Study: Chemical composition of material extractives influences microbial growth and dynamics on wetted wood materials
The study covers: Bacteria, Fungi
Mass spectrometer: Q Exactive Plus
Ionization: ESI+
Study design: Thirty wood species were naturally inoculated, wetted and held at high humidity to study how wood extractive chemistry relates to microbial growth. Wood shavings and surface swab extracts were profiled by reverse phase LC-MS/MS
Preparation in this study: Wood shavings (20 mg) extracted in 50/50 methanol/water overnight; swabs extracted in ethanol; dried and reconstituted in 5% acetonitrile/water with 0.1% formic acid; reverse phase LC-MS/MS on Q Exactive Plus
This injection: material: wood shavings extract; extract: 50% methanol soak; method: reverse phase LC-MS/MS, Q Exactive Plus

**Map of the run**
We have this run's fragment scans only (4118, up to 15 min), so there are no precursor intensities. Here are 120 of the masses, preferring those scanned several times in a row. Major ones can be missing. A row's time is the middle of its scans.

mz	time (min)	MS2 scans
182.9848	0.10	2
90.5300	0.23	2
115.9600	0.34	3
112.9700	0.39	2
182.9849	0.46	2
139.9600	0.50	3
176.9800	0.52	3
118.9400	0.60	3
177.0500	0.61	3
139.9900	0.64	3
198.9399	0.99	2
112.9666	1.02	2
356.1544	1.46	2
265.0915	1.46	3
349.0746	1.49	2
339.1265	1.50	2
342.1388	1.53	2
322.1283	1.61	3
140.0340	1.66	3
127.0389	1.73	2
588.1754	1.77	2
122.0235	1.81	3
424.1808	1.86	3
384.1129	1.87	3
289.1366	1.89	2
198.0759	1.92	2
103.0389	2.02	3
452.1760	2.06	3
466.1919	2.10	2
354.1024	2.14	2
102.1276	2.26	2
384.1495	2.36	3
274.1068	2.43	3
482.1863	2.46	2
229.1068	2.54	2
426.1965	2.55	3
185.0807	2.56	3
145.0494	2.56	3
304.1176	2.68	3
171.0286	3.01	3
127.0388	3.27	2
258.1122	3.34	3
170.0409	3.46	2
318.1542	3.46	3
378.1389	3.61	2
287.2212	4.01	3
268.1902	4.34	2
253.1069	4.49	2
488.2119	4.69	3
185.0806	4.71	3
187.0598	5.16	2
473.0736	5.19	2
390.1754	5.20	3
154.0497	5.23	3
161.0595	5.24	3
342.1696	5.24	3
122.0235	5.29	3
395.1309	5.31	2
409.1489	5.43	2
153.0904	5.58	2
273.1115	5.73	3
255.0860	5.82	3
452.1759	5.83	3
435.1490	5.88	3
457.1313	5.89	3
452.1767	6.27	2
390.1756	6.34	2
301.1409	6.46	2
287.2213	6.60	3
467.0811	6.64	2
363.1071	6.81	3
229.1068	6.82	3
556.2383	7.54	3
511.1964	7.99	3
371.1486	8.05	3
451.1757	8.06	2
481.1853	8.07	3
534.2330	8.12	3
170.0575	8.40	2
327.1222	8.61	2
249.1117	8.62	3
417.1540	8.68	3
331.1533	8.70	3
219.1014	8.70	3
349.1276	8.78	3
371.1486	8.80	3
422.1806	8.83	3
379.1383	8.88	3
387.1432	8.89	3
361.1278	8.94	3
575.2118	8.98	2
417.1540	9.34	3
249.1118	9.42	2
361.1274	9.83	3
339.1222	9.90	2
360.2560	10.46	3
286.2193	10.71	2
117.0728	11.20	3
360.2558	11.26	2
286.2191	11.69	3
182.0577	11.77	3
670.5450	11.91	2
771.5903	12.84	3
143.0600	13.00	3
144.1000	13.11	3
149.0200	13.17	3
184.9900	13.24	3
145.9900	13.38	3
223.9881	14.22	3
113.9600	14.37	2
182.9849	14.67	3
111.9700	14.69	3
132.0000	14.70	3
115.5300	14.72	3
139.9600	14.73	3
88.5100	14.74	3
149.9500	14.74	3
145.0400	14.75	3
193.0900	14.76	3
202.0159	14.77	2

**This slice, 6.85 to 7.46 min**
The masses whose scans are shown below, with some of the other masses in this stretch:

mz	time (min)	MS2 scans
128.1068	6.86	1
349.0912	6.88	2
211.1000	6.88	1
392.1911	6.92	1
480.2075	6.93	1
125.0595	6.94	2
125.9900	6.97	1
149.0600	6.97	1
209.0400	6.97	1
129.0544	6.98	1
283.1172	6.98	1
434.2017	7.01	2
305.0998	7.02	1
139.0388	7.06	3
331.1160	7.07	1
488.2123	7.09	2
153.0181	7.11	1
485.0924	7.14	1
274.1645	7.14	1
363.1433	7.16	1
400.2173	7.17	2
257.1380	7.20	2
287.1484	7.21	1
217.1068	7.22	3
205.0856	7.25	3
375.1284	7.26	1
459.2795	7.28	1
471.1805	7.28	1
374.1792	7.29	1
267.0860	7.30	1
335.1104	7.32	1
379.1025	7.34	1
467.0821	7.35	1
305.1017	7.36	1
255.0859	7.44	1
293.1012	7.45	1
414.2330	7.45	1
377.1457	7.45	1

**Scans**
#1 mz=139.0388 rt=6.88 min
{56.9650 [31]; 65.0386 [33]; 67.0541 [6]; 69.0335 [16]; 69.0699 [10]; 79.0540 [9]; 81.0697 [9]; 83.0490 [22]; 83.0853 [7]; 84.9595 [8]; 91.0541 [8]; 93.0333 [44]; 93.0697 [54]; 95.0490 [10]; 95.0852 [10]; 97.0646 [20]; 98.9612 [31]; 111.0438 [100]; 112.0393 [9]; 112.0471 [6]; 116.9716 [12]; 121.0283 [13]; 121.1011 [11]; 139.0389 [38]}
The ion is C7H7O3+. Possibly formed in the source.
Peak formulas, by exact mass: 65.0386 C5H5+ (loss of C2H2O3); 67.0541 C5H7+ (loss of C2O3); 69.0335 C4H5O+ (loss of C3H2O2); 83.0490 C5H7O+ (loss of C2O2); 93.0333 C6H5O+ (loss of CH2O2); 95.0490 C6H7O+ (loss of CO2); 111.0438 C6H7O2+ (loss of CO); 121.0283 C7H5O2+ (loss of H2O); 139.0389 C7H7O3+ (precursor)

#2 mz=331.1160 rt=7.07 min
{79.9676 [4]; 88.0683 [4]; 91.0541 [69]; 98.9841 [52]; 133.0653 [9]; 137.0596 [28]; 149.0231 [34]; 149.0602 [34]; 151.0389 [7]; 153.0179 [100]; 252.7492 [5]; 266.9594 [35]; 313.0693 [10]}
C18H19O6+; most likely C18H18O6 as [M+H]+. No structure assigned.
Peak formulas, by exact mass: 91.0541 C7H7+; 133.0653 C9H9O+; 137.0596 C8H9O2+; 149.0231 C8H5O3+; 149.0602 C9H9O2+; 151.0389 C8H7O3+; 153.0179 C7H5O4+

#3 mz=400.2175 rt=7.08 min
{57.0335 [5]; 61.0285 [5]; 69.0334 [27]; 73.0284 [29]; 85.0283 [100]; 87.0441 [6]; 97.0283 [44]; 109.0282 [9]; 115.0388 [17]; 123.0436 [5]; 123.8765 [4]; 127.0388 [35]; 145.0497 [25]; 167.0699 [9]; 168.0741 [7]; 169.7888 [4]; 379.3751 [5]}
C16H34NO10+; most likely C16H30O10 as [M+NH4]+. No structure assigned.
Peak formulas, by exact mass: 57.0335 C3H5O+; 61.0285 C2H5O2+; 69.0334 C4H5O+; 73.0284 C3H5O2+; 85.0283 C4H5O2+; 87.0441 C4H7O2+; 97.0283 C5H5O2+; 109.0282 C6H5O2+; 115.0388 C5H7O3+; 123.0436 C7H7O2+; 127.0388 C6H7O3+; 145.0497 C6H9O4+; 167.0699 C9H11O3+
Possible structures for C16H30O10 [M+NH4]+ (probability): CC(C)CCOC1OC(COC2OCC(O)C(O)C2O)C(O)C(O)C1O 10%; CCCCCOC1OC(COC2OCC(O)C(O)C2O)C(O)C(O)C1O (in silico) 8%; other 82%

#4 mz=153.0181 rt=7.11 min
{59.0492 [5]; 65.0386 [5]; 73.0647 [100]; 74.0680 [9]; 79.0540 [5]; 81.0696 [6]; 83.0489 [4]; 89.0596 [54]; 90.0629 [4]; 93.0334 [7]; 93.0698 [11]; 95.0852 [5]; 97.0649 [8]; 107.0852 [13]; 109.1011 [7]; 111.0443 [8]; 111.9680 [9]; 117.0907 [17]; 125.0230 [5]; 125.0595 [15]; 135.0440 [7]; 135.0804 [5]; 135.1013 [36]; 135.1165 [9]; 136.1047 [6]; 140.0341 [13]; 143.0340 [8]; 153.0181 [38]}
Best ion formula, uncertain: C7H5O4+. Possibly formed in the source. Much of the strong signal is not assigned to this ion.

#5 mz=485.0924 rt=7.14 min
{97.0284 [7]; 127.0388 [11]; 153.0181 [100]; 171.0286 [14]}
C20H20O14, seen as [M+H]+. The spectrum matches [3,4,5-trihydroxy-6-(3,4,5-trihydroxybenzoyl)oxyoxan-2-yl]methyl 3,4,5-trihydroxybenzoate, O=C(OCC1OC(OC(=O)c2cc(O)c(O)c(O)c2)C(O)C(O)C1O)c1cc(O)c(O)c(O)c1 (MSI level 2). Regioisomers cannot be ruled out by MS2. Class: Phenylpropanoids and polyketides / Tannins.
Peak formulas, by exact mass: 97.0284 C5H5O2+; 127.0388 C6H7O3+; 153.0181 C7H5O4+; 171.0286 C7H7O5+

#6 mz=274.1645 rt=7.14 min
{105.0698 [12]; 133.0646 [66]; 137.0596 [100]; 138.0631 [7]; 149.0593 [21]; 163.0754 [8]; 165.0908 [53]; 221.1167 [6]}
C13H24NO5+; most likely C13H20O5 as [M+NH4]+. No structure assigned.
Peak formulas, by exact mass: 105.0698 C8H9+; 133.0646 C9H9O+; 137.0596 C8H9O2+; 149.0593 C9H9O2+; 163.0754 C10H11O2+; 165.0908 C10H13O2+; 221.1167 C13H17O3+ (loss of 2 H2O + NH3)
Possible structures for C13H20O5 [M+NH4]+ (probability): 2-[4-(3-Hydroxypropyl)-2-methoxyphenoxy]-1,3-propanediol, COc1cc(CCCO)ccc1OC(CO)CO 34%; other 66%

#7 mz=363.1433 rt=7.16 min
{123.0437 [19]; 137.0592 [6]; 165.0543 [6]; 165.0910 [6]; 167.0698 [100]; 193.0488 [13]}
The ion is C19H23O7+.
Peak formulas, by exact mass: 123.0437 C7H7O2+; 137.0592 C8H9O2+; 165.0543 C9H9O3+; 165.0910 C10H13O2+; 167.0698 C9H11O3+; 193.0488 C10H9O4+

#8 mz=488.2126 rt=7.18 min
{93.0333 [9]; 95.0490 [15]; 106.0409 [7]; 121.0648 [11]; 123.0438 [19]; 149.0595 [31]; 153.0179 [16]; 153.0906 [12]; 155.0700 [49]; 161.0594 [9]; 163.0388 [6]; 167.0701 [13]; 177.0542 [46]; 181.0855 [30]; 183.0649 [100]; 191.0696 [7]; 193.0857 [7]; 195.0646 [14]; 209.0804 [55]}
C22H34NO11+; most likely C22H30O11 as [M+NH4]+. No structure assigned.
Peak formulas, by exact mass: 93.0333 C6H5O+; 95.0490 C6H7O+; 121.0648 C8H9O+; 123.0438 C7H7O2+; 149.0595 C9H9O2+; 153.0179 C7H5O4+; 153.0906 C9H13O2+; 155.0700 C8H11O3+; 161.0594 C10H9O2+; 163.0388 C9H7O3+; 167.0701 C9H11O3+; 177.0542 C10H9O3+; 181.0855 C10H13O3+; 183.0649 C9H11O4+; 191.0696 C11H11O3+; 193.0857 C11H13O3+; 195.0646 C10H11O4+; 209.0804 C11H13O4+
Possible structures for C22H30O11 [M+NH4]+ (probability): COc1cc(C(O)C(CO)Oc2c(OC)cc(C(O)C(O)CO)cc2OC)cc(OC)c1O (in silico) 16%; other 84%

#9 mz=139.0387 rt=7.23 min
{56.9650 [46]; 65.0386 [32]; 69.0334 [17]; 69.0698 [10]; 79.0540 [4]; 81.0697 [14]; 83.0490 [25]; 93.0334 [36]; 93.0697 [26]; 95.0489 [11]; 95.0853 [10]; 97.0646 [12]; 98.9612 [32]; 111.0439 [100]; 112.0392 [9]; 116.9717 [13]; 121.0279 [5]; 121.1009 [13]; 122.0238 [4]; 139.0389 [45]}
The ion is C7H7O3+.
Peak formulas, by exact mass: 65.0386 C5H5+ (loss of C2H2O3); 69.0334 C4H5O+ (loss of C3H2O2); 83.0490 C5H7O+ (loss of C2O2); 93.0334 C6H5O+ (loss of CH2O2); 95.0489 C6H7O+ (loss of CO2); 111.0439 C6H7O2+ (loss of CO); 121.0279 C7H5O2+ (loss of H2O); 139.0389 C7H7O3+ (precursor)

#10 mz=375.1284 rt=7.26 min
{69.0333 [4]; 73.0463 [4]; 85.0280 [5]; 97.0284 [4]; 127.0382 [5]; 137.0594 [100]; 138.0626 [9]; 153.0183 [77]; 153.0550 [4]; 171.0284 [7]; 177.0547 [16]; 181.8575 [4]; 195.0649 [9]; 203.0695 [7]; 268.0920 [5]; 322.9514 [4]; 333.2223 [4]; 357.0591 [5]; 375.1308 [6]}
Tentative formulas, best first: C16H23O10+ 0.89. The first would be C16H22O10 as [M+H]+. If C16H23O10+: assigned product ions: 203.0695 C12H11O3+, 195.0649 C10H11O4+, 177.0547 C10H9O3+, 171.0284 C7H7O5+, 153.0550 C8H9O3+, 153.0183 C7H5O4+, 137.0594 C8H9O2+, 127.0382 C6H7O3+, 97.0284 C5H5O2+, 85.0280 C4H5O2+, 69.0333 C4H5O+. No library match.

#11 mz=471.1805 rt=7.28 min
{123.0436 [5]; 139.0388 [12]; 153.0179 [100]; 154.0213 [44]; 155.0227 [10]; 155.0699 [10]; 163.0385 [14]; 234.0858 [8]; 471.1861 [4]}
Low-mass fragments fit 155.0699 C8H11O3+, 139.0388 C7H7O3+. No formula scored well. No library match.

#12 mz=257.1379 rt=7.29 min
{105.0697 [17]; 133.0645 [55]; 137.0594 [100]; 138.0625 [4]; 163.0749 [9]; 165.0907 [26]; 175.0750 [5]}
Elutes with scan 6, and together they fit one molecule, C13H20O5, as [M+NH4]+ there and [M+H]+ here. [M+H]+ of C13H20O5; best candidate, uncertain: 2-[4-(3-Hydroxypropyl)-2-methoxyphenoxy]-1,3-propanediol, COc1cc(CCCO)ccc1OC(CO)CO. Class: Phenol ethers.
Peak formulas, by exact mass: 105.0697 C8H9+; 133.0645 C9H9O+; 137.0594 C8H9O2+; 163.0749 C10H11O2+; 165.0907 C10H13O2+ (loss of C3H8O3); 175.0750 C11H11O2+
Possible structures for C13H20O5 [M+H]+ (probability): 2-[4-(3-Hydroxypropyl)-2-methoxyphenoxy]-1,3-propanediol, COc1cc(CCCO)ccc1OC(CO)CO 65%; other 35%

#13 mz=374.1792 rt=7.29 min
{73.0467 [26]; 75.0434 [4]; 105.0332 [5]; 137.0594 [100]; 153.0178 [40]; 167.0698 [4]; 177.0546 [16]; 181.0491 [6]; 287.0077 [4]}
Tentative formulas, best first: C17H28NO8+ 0.25. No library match.

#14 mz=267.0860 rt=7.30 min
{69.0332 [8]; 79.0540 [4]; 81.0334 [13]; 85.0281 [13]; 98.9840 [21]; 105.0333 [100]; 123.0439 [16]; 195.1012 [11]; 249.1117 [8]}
The ion is C13H15O6+. Class: Benzene and substituted derivatives.
Peak formulas, by exact mass: 69.0332 C4H5O+; 79.0540 C6H7+; 81.0334 C5H5O+; 85.0281 C4H5O2+; 105.0333 C7H5O+; 123.0439 C7H7O2+; 195.1012 C11H15O3+ (loss of C2O3)

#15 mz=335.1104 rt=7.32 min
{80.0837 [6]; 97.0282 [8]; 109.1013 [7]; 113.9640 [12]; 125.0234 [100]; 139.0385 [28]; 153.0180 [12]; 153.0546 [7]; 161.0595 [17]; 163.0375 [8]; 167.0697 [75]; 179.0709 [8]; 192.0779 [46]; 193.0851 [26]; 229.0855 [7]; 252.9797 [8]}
Low-mass fragments fit 153.0546 C8H9O3+, 139.0385 C7H7O3+, 125.0234 C6H5O3+, 109.1013 C8H13+, 97.0282 C5H5O2+. No formula scored well. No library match.

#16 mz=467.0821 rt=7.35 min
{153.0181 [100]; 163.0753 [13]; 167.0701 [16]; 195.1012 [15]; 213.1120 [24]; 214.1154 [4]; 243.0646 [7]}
The ion is C20H19O13+. Class: Benzene and substituted derivatives.
Peak formulas, by exact mass: 153.0181 C7H5O4+; 163.0753 C10H11O2+; 167.0701 C9H11O3+; 243.0646 C14H11O4+

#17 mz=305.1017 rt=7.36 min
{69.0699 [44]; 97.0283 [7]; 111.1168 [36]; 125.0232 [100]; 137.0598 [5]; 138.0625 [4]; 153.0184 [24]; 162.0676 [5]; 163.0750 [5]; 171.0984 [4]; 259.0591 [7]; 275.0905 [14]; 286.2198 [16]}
C16H17O6+; most likely C16H16O6 as [M+H]+. No structure assigned.
Peak formulas, by exact mass: 69.0699 C5H9+; 97.0283 C5H5O2+; 125.0232 C6H5O3+; 137.0598 C8H9O2+; 153.0184 C7H5O4+; 163.0750 C10H11O2+; 259.0591 C14H11O5+ (loss of C2H6O); 275.0905 C15H15O5+ (loss of CH2O)

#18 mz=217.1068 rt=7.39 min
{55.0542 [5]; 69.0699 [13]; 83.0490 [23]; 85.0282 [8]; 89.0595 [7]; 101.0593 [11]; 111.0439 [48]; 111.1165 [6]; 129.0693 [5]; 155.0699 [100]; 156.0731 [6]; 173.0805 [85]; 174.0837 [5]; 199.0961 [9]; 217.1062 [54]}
The ion is C10H17O5+.
Peak formulas, by exact mass: 55.0542 C4H7+; 69.0699 C5H9+; 83.0490 C5H7O+; 85.0282 C4H5O2+; 89.0595 C4H9O2+; 101.0593 C5H9O2+; 111.0439 C6H7O2+; 111.1165 C8H15+; 155.0699 C8H11O3+ (loss of C2H6O2); 173.0805 C8H13O4+ (loss of C2H4O); 199.0961 C10H15O4+ (loss of H2O); 217.1062 C10H17O5+ (precursor)

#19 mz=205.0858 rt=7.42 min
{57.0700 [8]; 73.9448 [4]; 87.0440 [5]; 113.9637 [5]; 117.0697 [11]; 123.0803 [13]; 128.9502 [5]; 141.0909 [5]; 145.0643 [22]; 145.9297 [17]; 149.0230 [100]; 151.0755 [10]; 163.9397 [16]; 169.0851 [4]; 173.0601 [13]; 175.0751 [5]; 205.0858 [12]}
The ion is C12H13O3+.
Peak formulas, by exact mass: 57.0700 C4H9+; 87.0440 C4H7O2+; 117.0697 C9H9+ (loss of C3H4O3); 123.0803 C8H11O+ (loss of C4H2O2); 145.0643 C10H9O+ (loss of C2H4O2); 149.0230 C8H5O3+ (loss of C4H8); 151.0755 C9H11O2+ (loss of C3H2O); 173.0601 C11H9O2+ (loss of CH4O); 175.0751 C11H11O2+ (loss of CH2O); 205.0858 C12H13O3+ (precursor)

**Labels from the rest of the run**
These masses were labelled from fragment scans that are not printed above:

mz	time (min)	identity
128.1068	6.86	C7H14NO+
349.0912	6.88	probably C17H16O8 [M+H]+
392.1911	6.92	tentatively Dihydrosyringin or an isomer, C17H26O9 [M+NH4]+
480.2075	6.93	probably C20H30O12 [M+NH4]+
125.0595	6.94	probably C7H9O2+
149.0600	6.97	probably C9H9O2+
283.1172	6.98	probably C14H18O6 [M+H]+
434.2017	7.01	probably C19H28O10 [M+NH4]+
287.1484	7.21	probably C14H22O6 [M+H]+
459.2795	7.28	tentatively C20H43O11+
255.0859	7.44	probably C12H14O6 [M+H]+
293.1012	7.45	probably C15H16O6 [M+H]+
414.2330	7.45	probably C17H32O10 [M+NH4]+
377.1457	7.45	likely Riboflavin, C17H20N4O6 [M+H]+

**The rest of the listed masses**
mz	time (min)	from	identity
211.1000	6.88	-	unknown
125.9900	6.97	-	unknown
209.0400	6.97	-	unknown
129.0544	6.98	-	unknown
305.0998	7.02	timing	probably [M+Na]+ of the molecule that gives 283.1172 (C14H18O6)
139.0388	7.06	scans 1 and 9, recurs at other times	C7H7O3+ (perhaps background, or a peak's tail)
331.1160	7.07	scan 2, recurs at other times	probably C18H18O6 [M+H]+ (perhaps background, or a peak's tail)
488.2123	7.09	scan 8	probably C22H30O11 [M+NH4]+
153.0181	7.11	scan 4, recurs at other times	tentatively C7H5O4+ (the spectrum may be mixed) (perhaps background, or a peak's tail)
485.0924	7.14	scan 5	putatively [3,4,5-trihydroxy-6-(3,4,5-trihydroxybenzoyl)oxyoxan-2-yl]methyl 3,4,5-trihydroxybenzoate or an isomer, C20H20O14 [M+H]+
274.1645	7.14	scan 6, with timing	probably [M+NH4]+ of the molecule that gives 257.1380 (C13H20O5)
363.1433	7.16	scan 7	C19H23O7+
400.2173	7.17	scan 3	probably C16H30O10 [M+NH4]+
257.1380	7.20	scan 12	tentatively 2-[4-(3-Hydroxypropyl)-2-methoxyphenoxy]-1,3-propanediol, C13H20O5 [M+H]+
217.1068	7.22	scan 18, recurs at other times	C10H17O5+ (perhaps background, or a peak's tail)
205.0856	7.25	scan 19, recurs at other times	C12H13O3+ (perhaps background, or a peak's tail)
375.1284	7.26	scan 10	unknown
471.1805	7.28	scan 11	unknown
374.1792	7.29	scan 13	unknown
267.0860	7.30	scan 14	C13H15O6+
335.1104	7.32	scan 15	unknown
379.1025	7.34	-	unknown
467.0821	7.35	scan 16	C20H19O13+
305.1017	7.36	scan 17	probably C16H16O6 [M+H]+

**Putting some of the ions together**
- At 6.98 min, 2 masses probably come from one molecule, C14H18O6: 283.1172 [M+H]+ and 305.0998 [M+Na]+.
- At 7.20 min, 2 masses probably come from one molecule, tentatively 2-[4-(3-Hydroxypropyl)-2-methoxyphenoxy]-1,3-propanediol (C13H20O5): 257.1380 [M+H]+ and 274.1645 [M+NH4]+.